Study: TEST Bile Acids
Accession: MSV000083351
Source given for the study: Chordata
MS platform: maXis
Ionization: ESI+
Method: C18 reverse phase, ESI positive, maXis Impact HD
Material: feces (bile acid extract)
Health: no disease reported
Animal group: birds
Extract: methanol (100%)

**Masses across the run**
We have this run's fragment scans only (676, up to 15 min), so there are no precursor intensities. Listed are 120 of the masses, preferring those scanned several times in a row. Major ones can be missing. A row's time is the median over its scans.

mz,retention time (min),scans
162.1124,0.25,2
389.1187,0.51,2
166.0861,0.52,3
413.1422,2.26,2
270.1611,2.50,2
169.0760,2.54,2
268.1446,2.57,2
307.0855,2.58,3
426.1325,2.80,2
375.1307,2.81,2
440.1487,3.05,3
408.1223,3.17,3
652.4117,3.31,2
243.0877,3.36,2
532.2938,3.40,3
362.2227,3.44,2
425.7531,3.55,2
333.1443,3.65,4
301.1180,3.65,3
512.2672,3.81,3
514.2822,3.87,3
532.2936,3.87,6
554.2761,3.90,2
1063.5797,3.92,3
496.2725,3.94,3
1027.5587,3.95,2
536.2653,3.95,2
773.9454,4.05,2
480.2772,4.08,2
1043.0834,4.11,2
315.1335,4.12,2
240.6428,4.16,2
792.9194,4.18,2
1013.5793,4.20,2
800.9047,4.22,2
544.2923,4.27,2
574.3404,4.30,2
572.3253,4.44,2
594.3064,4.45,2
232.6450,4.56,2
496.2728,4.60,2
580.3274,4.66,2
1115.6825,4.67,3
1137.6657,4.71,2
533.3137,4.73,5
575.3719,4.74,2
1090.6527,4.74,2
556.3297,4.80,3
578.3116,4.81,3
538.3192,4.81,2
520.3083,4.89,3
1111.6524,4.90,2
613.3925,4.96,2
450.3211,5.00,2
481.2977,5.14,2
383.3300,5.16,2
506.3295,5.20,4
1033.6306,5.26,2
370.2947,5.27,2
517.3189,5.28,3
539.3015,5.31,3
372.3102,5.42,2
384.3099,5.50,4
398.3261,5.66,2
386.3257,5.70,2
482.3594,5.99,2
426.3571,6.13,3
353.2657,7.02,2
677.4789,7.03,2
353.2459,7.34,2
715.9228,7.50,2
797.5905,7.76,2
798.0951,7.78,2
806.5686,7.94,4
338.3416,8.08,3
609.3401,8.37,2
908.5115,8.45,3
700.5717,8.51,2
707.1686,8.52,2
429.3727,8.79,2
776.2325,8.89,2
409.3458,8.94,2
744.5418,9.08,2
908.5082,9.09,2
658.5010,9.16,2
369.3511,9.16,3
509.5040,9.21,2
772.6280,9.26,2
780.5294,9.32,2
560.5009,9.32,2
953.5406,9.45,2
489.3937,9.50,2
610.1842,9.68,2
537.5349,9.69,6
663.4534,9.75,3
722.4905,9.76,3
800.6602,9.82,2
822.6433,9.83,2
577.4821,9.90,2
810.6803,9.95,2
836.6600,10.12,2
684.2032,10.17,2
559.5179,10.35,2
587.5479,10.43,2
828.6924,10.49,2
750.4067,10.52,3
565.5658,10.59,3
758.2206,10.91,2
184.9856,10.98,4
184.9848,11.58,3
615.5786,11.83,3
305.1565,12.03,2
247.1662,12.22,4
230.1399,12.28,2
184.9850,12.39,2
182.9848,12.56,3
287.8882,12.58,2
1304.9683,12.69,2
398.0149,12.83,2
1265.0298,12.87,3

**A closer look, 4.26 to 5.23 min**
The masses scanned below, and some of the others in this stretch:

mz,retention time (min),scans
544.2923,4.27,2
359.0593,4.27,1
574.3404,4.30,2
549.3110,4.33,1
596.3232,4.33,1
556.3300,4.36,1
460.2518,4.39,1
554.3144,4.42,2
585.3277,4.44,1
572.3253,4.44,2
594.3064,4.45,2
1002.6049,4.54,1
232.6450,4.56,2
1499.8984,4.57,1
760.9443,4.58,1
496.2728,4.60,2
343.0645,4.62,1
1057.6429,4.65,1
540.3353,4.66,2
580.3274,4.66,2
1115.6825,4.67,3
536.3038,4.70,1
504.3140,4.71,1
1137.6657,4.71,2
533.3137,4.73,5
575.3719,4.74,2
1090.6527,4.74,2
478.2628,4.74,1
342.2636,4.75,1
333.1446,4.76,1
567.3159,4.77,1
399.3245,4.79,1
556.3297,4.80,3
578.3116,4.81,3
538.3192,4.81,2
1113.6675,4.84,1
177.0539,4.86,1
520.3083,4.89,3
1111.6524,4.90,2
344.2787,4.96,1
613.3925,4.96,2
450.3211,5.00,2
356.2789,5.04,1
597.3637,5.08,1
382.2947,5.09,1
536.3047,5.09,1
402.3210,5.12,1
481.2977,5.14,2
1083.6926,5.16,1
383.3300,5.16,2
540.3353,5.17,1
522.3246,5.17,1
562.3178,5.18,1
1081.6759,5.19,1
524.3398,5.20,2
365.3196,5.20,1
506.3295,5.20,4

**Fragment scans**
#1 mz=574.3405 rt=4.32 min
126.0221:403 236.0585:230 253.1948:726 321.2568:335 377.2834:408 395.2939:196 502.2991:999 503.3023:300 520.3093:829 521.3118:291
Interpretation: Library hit: C1CC(O)CC2CC(O)C3C(CC(O)C4(C)C(C(C)CCC(O)C(C)C(=O)NCCS(=O)(=O)O)CCC34)C12C; C29H51NO8S; [M+H]+.
Peaks:
- 126.0221 C2H8NO3S+
- 236.0585 C8H14NO5S+
- 253.1948 C19H25+
- 377.2834 C27H37O+
- 395.2939 C27H39O2+
- 502.2991 C29H44NO4S+
- 520.3093 C29H46NO5S+ (3 H2O lost)

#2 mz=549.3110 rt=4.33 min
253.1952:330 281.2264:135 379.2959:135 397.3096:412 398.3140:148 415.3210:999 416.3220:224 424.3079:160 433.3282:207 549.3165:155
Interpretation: Best ion formula, uncertain: C27H49O9S+. A better scan would help confirm this.

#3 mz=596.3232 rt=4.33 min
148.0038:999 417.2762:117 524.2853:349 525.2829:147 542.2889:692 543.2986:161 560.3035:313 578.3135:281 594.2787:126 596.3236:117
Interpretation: Comes out with scan 1, and the two masses fit one molecule, C29H51NO8S, as [M+H]+ there and [M+Na]+ here. [M+Na]+ of C29H51NO8S; a weak lead is CC(CCC(O)C(C)C(=O)NCCS(=O)(=O)O)C1CCC2C3C(O)CC4CC(O)CCC4(C)C3CC(O)C12C or something close to it.
Peaks:
- 148.0038 C2H7NNaO3S+
- 525.2829 C26H46NaO7S+ (C3H5NO lost)
- 543.2986 C28H47O8S+ (CH4NNa lost)
- 578.3135 C29H49NNaO7S+ (H2O lost)
- 596.3236 C29H51NNaO8S+ precursor

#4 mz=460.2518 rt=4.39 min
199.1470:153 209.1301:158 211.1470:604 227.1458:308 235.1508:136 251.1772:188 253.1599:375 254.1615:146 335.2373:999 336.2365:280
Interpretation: Best ion formula, uncertain: C26H38NO4S+.
Peaks:
- 199.1470 C15H19+
- 211.1470 C16H19+
- 227.1458 C13H23OS+
- 235.1508 C15H23S+
- 335.2373 C24H31O+

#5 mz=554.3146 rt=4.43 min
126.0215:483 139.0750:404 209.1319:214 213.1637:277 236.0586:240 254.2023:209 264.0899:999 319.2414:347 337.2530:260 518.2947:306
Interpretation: Composition C29H48NO7S+; not identified further. Class: Steroids and steroid derivatives.
Peaks:
- 126.0215 C2H8NO3S+
- 139.0750 C8H11O2+
- 209.1319 C16H17+
- 213.1637 C16H21+
- 236.0586 C8H14NO5S+
- 254.2023 C19H26+•
- 264.0899 C10H18NO5S+
- 337.2530 C24H33O+
- 518.2947 C29H44NO5S+ (2 H2O lost)

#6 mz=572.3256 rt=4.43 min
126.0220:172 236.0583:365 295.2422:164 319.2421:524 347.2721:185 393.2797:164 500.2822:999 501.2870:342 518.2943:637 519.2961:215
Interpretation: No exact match. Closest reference: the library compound, CC(CCC(O)C(C)C(=O)NCCS(=O)(=O)O)C1CCC2C3C(O)CC4CC(O)CCC4(C)C3CC(O)C12C ([M+H]+ 574.3408), shifted by -2.0157 (-H2). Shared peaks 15, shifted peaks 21. Likely C29H49NO8S, observed as [M+H]+. Most simply two fewer hydrogens (one more ring or double bond), position undetermined. The formula is firmer than the structure.
Peaks:
- 126.0220 C2H8NO3S+
- 236.0583 C8H14NO5S+
- 295.2422 C22H31+
- 347.2721 C26H35+
- 393.2797 C27H37O2+
- 500.2822 C29H42NO4S+
- 518.2943 C29H44NO5S+ (3 H2O lost)

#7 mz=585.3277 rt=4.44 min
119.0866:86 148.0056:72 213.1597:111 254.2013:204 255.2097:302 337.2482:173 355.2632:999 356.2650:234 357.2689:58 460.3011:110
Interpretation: [M+H]+ of C30H48O11; probably Cholic acid glucuronide, CC(CCC(=O)O)C1CCC2C3C(O)CC4CC(OC5OC(C(=O)O)C(O)C(O)C5O)CCC4(C)C3CC(O)C12C or a near isomer. Class: Steroids and steroid derivatives.
Peaks:
- 255.2097 C19H27+
- 355.2632 C24H35O2+

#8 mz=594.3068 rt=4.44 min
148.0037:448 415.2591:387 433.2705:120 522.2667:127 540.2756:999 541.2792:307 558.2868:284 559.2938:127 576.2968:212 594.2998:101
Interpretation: Appears at about the same time as scan 6, and the two masses fit one molecule, C29H49NO8S, as [M+H]+ there and [M+Na]+ here. So this ion is probably C29H49NNaO8S+.
Peaks:
- 576.2968 C29H47NNaO7S+ (H2O lost)
- 594.2998 C29H49NNaO8S+ precursor

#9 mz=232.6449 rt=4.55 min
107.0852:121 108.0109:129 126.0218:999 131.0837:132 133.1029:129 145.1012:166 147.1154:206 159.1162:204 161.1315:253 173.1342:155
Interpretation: No formula scored well. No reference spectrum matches.

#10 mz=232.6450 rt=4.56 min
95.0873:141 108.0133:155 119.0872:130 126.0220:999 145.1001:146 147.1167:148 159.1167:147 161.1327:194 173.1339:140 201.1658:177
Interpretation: No formula scored well. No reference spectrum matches.

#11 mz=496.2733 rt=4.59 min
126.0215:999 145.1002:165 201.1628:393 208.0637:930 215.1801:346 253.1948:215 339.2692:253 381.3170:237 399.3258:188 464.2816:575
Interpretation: [M+H-H2O]+ of C26H43NO7S; probably CC(CCC(=O)NCCS(=O)(=O)O)C1CCC2C3C(O)CC4CC(=O)CCC4(C)C3CC(O)C12C or a near isomer. A better scan would help confirm this.
Peaks:
- 126.0215 C2H8NO3S+
- 145.1002 C11H13+
- 201.1628 C15H21+
- 208.0637 C7H14NO4S+
- 215.1801 C16H23+
- 253.1948 C19H25+
Possible structures (probability):
- CC(CCC(=O)NCCS(=O)(=O)O)C1CCC2C3C(O)CC4CC(=O)CCC4(C)C3CC(O)C12C as [M+H-H2O]+ (17%)
- CC(CCC(=O)NCCS(=O)(=O)O)C1CCC2C3CCC4CC(=O)CCC4(C)C3=CC(O)C12C as [M+H]+ (in silico) (10%)
- something else (73%)

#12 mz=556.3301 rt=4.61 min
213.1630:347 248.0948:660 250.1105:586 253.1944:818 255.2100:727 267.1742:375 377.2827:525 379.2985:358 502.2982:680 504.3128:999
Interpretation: Composition C29H50NO7S+; not identified further. Class: Steroids and steroid derivatives.
Peaks:
- 213.1630 C16H21+
- 248.0948 C10H18NO4S+
- 250.1105 C10H20NO4S+
- 253.1944 C19H25+
- 255.2100 C19H27+
- 267.1742 C19H23O+
- 377.2827 C27H37O+
- 379.2985 C27H39O+
- 502.2982 C29H44NO4S+ (3 H2O lost)

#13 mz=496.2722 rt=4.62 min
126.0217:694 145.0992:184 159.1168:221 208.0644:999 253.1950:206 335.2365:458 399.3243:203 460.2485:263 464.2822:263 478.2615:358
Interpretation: [M+H-H2O]+ of C26H43NO7S; probably CC(CCC(=O)NCCS(=O)(=O)O)C1CCC2C3C(O)CC4CC(=O)CCC4(C)C3CC(O)C12C or a near isomer. Class: Steroids and steroid derivatives.
Peaks:
- 126.0217 C2H8NO3S+
- 159.1168 C12H15+
- 208.0644 C7H14NO4S+
- 253.1950 C19H25+
- 335.2365 C24H31O+
- 478.2615 C26H40NO5S+ (H2O lost)
Possible structures (probability):
- CC(CCC(=O)NCCS(=O)(=O)O)C1CCC2C3C(O)CC4CC(=O)CCC4(C)C3CC(O)C12C as [M+H-H2O]+ (19%)
- CC(CCC(=O)NCCS(=O)(=O)O)C1CCC2C3CCC4CC(=O)CCC4(C)C3=CC(O)C12C as [M+H]+ (in silico) (11%)
- something else (70%)

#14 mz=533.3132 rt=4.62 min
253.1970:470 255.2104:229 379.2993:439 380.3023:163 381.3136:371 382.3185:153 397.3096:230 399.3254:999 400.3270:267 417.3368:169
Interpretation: Composition C27H49O8S+; not identified further. A better scan would help confirm this.

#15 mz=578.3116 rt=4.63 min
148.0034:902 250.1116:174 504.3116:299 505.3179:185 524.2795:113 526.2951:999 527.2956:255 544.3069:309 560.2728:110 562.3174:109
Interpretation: Composition C29H49NNaO7S+; not identified further. A better scan would help confirm this.

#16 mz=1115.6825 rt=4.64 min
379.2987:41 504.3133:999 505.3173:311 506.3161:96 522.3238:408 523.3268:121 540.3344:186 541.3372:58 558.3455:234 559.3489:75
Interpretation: Composition C58H103N2O14S2+; not identified further.

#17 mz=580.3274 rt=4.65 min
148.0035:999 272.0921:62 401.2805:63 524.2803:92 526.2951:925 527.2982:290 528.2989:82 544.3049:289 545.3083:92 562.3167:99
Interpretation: Level 3: related to the [M+Na]+ ion of (((3a,7a,14a)-3,7,14-trihydroxy-24-oxocholan-24-yl)amino)ethanesulfonic acid, CC(CCC(=O)NCCS(=O)(=O)O)C1CCC2(O)C3C(O)CC4CC(O)CCC4(C)C3CCC12C, with +C3H6 (+42.0470 Da). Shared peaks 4, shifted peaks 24. That gives C29H51NO7S ([M+Na]+). Treat the relationship as a lead only.
Peaks:
- 562.3167 C29H49NNaO6S+ (H2O lost)

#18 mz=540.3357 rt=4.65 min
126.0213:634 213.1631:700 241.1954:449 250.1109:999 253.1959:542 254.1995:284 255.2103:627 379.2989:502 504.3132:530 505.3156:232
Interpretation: Level 3: related to the [M+H-H2O]+ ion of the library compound, CC(CCC(=O)NCCS(=O)(=O)O)C1C(O)CC2C3C(O)CC4CC(O)CCC4(C)C3CCC21C, with +C3H6 (+42.0470 Da). 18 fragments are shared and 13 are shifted. That gives C29H50NO6S+. The scaffold is a hypothesis.
Peaks:
- 126.0213 C2H8NO3S+
- 213.1631 C16H21+
- 241.1954 C18H25+
- 250.1109 C10H20NO4S+
- 255.2103 C19H27+
- 379.2989 C27H39O+
- 504.3132 C29H46NO4S+ (2 H2O lost)

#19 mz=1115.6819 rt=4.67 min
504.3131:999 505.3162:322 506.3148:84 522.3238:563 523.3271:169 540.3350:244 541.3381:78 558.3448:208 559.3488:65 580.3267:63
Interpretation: Appears at about the same time as scan 17, and together they fit one molecule, C29H51NO7S, as [M+Na]+ there and [2M+H]+ here. So this ion is probably C58H103N2O14S2+.

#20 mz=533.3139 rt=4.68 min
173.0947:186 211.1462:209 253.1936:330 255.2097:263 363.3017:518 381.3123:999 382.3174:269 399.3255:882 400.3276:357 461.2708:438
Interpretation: Composition C27H49O8S+; not identified further.

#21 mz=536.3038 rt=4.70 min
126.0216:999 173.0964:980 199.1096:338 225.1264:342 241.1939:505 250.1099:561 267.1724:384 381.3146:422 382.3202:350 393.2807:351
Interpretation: Best ion formula, uncertain: C29H46NO6S+.
Peaks:
- 126.0216 C2H8NO3S+
- 173.0964 C12H13O+
- 225.1264 C16H17O+
- 241.1939 C18H25+
- 250.1099 C10H20NO4S+
- 381.3146 C27H41O+
- 393.2807 C24H41O2S+

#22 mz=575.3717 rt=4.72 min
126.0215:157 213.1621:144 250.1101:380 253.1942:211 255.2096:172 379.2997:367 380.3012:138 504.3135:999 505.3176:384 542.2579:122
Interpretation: Comes out with scan 17, and together they fit one molecule, C29H51NO7S, as [M+Na]+ there and [M+NH4]+ here. [M+NH4]+ of C29H51NO7S; a weak lead is CC(CCCC(C)C1CCC2C3C(O)CC4CC(O)CCC4(C)C3CC(O)C12C)C(=O)NCCS(=O)(=O)O or something close to it.
Peaks:
- 126.0215 C2H8NO3S+
- 250.1101 C10H20NO4S+
- 253.1942 C19H25+
- 255.2096 C19H27+
- 504.3135 C29H46NO4S+
Possible structures for C29H51NO7S [M+NH4]+ (probability):
- CC(CCCC(C)C1CCC2C3C(O)CC4CC(O)CCC4(C)C3CC(O)C12C)C(=O)NCCS(=O)(=O)O (15%)
- CC(CCCC(C)C1C(O)CC2C3C(O)CC4CC(O)CCC4(C)C3CCC21C)C(=O)NCCS(=O)(=O)O (in silico) (5%)
- something else (80%)

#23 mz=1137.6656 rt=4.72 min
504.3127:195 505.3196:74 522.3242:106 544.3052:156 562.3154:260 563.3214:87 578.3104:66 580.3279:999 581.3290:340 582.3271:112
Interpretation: Appears at about the same time as scan 22, and the two masses fit one molecule, C29H51NO7S, as [M+NH4]+ there and [2M+Na]+ here. The ion is then C58H102N2NaO14S2+.

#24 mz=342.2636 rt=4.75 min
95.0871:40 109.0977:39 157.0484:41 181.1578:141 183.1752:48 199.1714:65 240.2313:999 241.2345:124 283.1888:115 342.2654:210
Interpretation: Mass differences fit C3H9N to 283.1888. Formula candidates: C19H36NO4+, score 0.65. Assuming C19H36NO4+: fragment formulas: 283.1888 C16H27O4+, 240.2313 C15H30NO+, 181.1578 C12H21O+, 157.0484 C7H9O4+. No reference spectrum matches.

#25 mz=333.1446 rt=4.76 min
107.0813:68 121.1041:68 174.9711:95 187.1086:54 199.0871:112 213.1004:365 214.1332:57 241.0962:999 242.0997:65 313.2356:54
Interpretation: Best ion formula, uncertain: C17H21N2O5+.
Peaks:
- 107.0813 C3H11N2O2+
- 199.0871 C12H11N2O+
- 241.0962 C14H13N2O2+ (C3H8O3 lost)

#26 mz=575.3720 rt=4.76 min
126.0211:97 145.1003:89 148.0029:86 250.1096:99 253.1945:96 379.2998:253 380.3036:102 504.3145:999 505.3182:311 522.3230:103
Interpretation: Comes out with scan 17, and the two masses fit one molecule, C29H51NO7S, as [M+Na]+ there and [M+NH4]+ here. So this ion is probably C29H55N2O7S+.
Peaks:
- 145.1003 C11H13+
- 253.1945 C19H25+
- 504.3145 C29H46NO4S+
- 522.3230 C29H48NO5S+ (2 H2O + NH3 lost)
Possible structures for C29H51NO7S [M+NH4]+ (probability):
- CC(CCCC(C)C1CCC2C3C(O)CC4CC(O)CCC4(C)C3CC(O)C12C)C(=O)NCCS(=O)(=O)O (47%)
- something else (53%)

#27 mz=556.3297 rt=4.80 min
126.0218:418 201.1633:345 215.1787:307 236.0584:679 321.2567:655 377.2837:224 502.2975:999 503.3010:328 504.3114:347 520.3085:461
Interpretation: Composition C29H50NO7S+; not identified further. Class: Steroids and steroid derivatives.
Peaks:
- 126.0218 C2H8NO3S+
- 201.1633 C15H21+
- 215.1787 C16H23+
- 236.0584 C8H14NO5S+
- 377.2837 C27H37O+
- 502.2975 C29H44NO4S+ (3 H2O lost)
- 520.3085 C29H46NO5S+ (2 H2O lost)

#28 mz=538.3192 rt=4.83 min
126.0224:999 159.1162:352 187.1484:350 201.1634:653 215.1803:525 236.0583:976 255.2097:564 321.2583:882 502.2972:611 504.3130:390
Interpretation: Composition C29H48NO6S+; not identified further. Class: Steroids and steroid derivatives.
Peaks:
- 126.0224 C2H8NO3S+
- 159.1162 C12H15+
- 187.1484 C14H19+
- 201.1634 C15H21+
- 236.0583 C8H14NO5S+
- 255.2097 C19H27+
- 321.2583 C24H33+
- 502.2972 C29H44NO4S+ (2 H2O lost)

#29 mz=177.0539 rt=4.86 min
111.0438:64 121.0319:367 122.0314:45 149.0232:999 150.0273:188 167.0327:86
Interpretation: Mass differences fit C2H4 to 149.0232. Small ions: 111.0438 C6H7O2+. No formula scored well. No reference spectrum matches.

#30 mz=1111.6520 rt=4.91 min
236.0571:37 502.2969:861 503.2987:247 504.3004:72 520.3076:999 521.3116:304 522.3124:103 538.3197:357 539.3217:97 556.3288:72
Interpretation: Best ion formula, uncertain: C58H99N2O14S2+. Much of the strong signal is not assigned to this ion.

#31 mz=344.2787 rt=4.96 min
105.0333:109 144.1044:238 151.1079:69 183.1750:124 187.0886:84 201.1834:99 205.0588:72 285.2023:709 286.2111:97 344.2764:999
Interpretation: No formula scored well. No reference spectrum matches.

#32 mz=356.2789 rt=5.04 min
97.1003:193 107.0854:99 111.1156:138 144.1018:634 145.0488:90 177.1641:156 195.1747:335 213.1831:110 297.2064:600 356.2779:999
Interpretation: Ion C20H38NO4+, likely [M+H]+ of C20H37NO4; structure open.
Peaks:
- 97.1003 C7H13+
- 107.0854 C8H11+
- 144.1018 C7H14NO2+
- 145.0488 C6H9O4+
- 177.1641 C13H21+
- 195.1747 C13H23O+
- 297.2064 C17H29O4+ (C3H9N lost)
- 356.2779 C20H38NO4+ precursor

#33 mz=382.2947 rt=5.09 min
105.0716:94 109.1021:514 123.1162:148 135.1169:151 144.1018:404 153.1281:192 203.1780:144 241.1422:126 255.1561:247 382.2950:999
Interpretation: Best ion formula, uncertain: C22H40NO4+. This spectrum alone may not be enough to confirm it.

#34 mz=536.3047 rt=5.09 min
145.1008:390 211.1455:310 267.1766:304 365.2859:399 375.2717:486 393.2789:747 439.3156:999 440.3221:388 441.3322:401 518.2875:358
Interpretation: Small ions: 145.1008 C11H13+. No formula scored well. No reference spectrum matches.

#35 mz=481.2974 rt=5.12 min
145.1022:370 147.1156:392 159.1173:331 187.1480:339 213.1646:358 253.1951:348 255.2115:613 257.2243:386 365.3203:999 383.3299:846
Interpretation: Ion C27H45O5S+, likely [M+H-2H2O]+ of C27H48O7S; structure open.

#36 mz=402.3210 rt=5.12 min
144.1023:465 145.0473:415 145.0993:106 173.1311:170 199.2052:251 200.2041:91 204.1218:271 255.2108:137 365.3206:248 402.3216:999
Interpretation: Best ion formula, uncertain: C22H44NO5+.

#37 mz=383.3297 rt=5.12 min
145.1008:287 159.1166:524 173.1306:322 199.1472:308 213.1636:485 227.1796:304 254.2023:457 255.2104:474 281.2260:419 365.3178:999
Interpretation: Composition C27H43O+; not identified further. Possibly formed in the source.

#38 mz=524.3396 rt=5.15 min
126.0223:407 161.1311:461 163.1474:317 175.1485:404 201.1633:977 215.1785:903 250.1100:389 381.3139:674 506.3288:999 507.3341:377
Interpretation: [M+H-H2O]+ of C29H51NO6S; a weak lead is 3alpha,7alpha-dihydroxy-5beta-cholestan-26-oyl taurine, CC(CCCC(C)C1CCC2C3C(O)CC4CC(O)CCC4(C)C3CCC12C)C(=O)NCCS(=O)(=O)O or something close to it. Class: Steroids and steroid derivatives.
Peaks:
- 126.0223 C2H8NO3S+
- 163.1474 C12H19+
- 175.1485 C13H19+
- 201.1633 C15H21+
- 215.1785 C16H23+
- 250.1100 C10H20NO4S+
- 381.3139 C27H41O+
- 506.3288 C29H48NO4S+ (H2O lost)
Possible structures for C29H51NO6S [M+H-H2O]+ (probability):
- 3alpha,7alpha-dihydroxy-5beta-cholestan-26-oyl taurine, CC(CCCC(C)C1CCC2C3C(O)CC4CC(O)CCC4(C)C3CCC12C)C(=O)NCCS(=O)(=O)O (41%)
- something else (59%)

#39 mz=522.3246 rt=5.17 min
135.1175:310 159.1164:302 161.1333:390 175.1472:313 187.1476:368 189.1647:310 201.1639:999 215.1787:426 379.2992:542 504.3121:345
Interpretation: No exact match. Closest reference: a known compound, CC(CCC(O)C(C)C(=O)O)C1CCC2C3C(O)CC4CC(O)CCC4(C)C3CCC12C ([M+H-2H2O]+ 415.3207), shifted by +107.0041 (+C2H5NO2S). 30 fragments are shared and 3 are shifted. That gives C29H48NO5S+. The link is tentative.
Peaks:
- 135.1175 C10H15+
- 159.1164 C12H15+
- 175.1472 C13H19+
- 187.1476 C14H19+
- 201.1639 C15H21+
- 215.1787 C16H23+
- 504.3121 C29H46NO4S+ (H2O lost)

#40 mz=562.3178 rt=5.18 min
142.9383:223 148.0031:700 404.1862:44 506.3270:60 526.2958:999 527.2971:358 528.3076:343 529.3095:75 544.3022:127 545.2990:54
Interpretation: Best ion formula, uncertain: C29H49NNaO6S+. Another ion of the same compound would help confirm this.
Peaks:
- 404.1862 C20H31NNaO4S+
- 506.3270 C27H49NNaO4S+ (C2O2 lost)

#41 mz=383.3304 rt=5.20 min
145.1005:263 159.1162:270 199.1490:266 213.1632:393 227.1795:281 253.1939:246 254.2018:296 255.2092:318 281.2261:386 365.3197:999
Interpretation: Composition C27H43O+; not identified further. Class: Steroids and steroid derivatives. Possibly formed in the source.
Peaks:
- 145.1005 C11H13+
- 159.1162 C12H15+
- 213.1632 C16H21+
- 227.1795 C17H23+
- 253.1939 C19H25+
- 254.2018 C19H26+•
- 281.2261 C21H29+
- 365.3197 C27H41+ (H2O lost)

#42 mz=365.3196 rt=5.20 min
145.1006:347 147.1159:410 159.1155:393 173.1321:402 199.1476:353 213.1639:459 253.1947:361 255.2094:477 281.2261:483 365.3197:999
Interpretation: Best ion formula, uncertain: C27H41+. Possibly formed in the source.
Peaks:
- 145.1006 C11H13+
- 147.1159 C11H15+
- 173.1321 C13H17+
- 199.1476 C15H19+
- 213.1639 C16H21+
- 253.1947 C19H25+
- 255.2094 C19H27+
- 281.2261 C21H29+ (C6H12 lost)
- 365.3197 C27H41+ precursor

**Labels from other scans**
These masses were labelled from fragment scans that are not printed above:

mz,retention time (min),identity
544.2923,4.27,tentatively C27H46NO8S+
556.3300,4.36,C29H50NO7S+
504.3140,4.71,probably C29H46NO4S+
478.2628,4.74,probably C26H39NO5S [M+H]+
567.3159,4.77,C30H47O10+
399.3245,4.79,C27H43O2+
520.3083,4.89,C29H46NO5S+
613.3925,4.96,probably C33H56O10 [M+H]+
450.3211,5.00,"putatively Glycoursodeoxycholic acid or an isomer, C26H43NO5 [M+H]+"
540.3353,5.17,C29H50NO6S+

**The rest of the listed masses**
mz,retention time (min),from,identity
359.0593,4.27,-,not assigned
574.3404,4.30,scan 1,"putatively CC(CCC(O)C(C)C(=O)NCCS(=O)(=O)O)C1CCC2C3C(O)CC4CC(O)CCC4(C)C3CC(O)C12C, C29H51NO8S [M+H]+"
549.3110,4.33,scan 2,tentatively C27H49O9S+
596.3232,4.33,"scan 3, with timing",probably [M+Na]+ of the molecule that gives 574.3404 (C29H51NO8S)
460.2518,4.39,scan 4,tentatively C26H38NO4S+
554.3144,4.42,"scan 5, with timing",probably [M+H-H2O]+ of the molecule that gives 572.3253 (C29H49NO8S)
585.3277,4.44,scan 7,"likely Cholic acid glucuronide or an isomer, C30H48O11 [M+H]+"
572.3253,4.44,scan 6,probably C29H49NO8S [M+H]+
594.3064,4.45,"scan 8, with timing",probably [M+Na]+ of the molecule that gives 572.3253 (C29H49NO8S)
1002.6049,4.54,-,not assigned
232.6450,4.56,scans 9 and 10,not assigned
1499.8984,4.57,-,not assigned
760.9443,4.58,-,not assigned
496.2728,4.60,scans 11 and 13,"likely CC(CCC(=O)NCCS(=O)(=O)O)C1CCC2C3C(O)CC4CC(=O)CCC4(C)C3CC(O)C12C or an isomer, C26H43NO7S [M+H-H2O]+"
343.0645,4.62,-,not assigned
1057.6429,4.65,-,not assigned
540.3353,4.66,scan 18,C29H50NO6S+
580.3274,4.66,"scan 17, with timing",probably [M+Na]+ of the molecule that gives 575.3719 (C29H51NO7S)
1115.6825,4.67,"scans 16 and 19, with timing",probably [2M+H]+ of the molecule that gives 575.3719 (C29H51NO7S)
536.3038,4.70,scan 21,tentatively C29H46NO6S+
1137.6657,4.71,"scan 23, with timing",probably [2M+Na]+ of the molecule that gives 575.3719 (C29H51NO7S)
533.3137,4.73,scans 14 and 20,probably C27H49O8S+
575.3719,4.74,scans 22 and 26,"tentatively CC(CCCC(C)C1CCC2C3C(O)CC4CC(O)CCC4(C)C3CC(O)C12C)C(=O)NCCS(=O)(=O)O or an isomer, C29H51NO7S [M+NH4]+"
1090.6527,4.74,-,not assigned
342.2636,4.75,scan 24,not assigned
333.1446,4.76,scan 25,tentatively C17H21N2O5+
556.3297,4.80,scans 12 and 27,C29H50NO7S+
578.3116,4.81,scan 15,probably C29H49NNaO7S+
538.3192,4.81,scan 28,C29H48NO6S+
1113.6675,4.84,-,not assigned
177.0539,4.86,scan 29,not assigned
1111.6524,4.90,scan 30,tentatively C58H99N2O14S2+ (the spectrum may be mixed)
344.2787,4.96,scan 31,not assigned
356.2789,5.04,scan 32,probably C20H37NO4 [M+H]+
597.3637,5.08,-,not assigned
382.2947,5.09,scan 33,tentatively C22H40NO4+
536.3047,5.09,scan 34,not assigned
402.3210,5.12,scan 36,tentatively C22H44NO5+
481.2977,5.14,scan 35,probably C27H48O7S [M+H-2H2O]+
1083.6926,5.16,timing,probably [2M+H]+ of the molecule that gives 524.3398 (C29H51NO6S)
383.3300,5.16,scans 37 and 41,probably C27H43O+
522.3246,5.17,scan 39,C29H48NO5S+
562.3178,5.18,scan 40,tentatively C29H49NNaO6S+
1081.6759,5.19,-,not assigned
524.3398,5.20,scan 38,"tentatively 3alpha,7alpha-dihydroxy-5beta-cholestan-26-oyl taurine or an isomer, C29H51NO6S [M+H-H2O]+"
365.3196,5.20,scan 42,tentatively C27H41+
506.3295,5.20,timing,probably [M+H-2H2O]+ of the molecule that gives 524.3398 (C29H51NO6S)

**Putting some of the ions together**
- At 4.30 min, 2 masses probably come from one molecule, putatively CC(CCC(O)C(C)C(=O)NCCS(=O)(=O)O)C1CCC2C3C(O)CC4CC(O)CCC4(C)C3CC(O)C12C (C29H51NO8S): 574.3404 [M+H]+ and 596.3232 [M+Na]+.
- At 4.44 min, 3 masses probably come from one molecule, C29H49NO8S: 572.3253 [M+H]+, 594.3064 [M+Na]+ and 554.3144 [M+H-H2O]+.
- At 4.74 min, 4 masses probably come from one molecule, tentatively CC(CCCC(C)C1CCC2C3C(O)CC4CC(O)CCC4(C)C3CC(O)C12C)C(=O)NCCS(=O)(=O)O or an isomer (C29H51NO7S): 575.3719 [M+NH4]+, 580.3274 [M+Na]+, 1115.6825 [2M+H]+ and 1137.6657 [2M+Na]+.
- At 5.20 min, 3 masses probably come from one molecule, tentatively 3alpha,7alpha-dihydroxy-5beta-cholestan-26-oyl taurine or an isomer (C29H51NO6S): 524.3398 [M+H-H2O]+, 506.3295 [M+H-2H2O]+ and 1083.6926 [2M+H]+.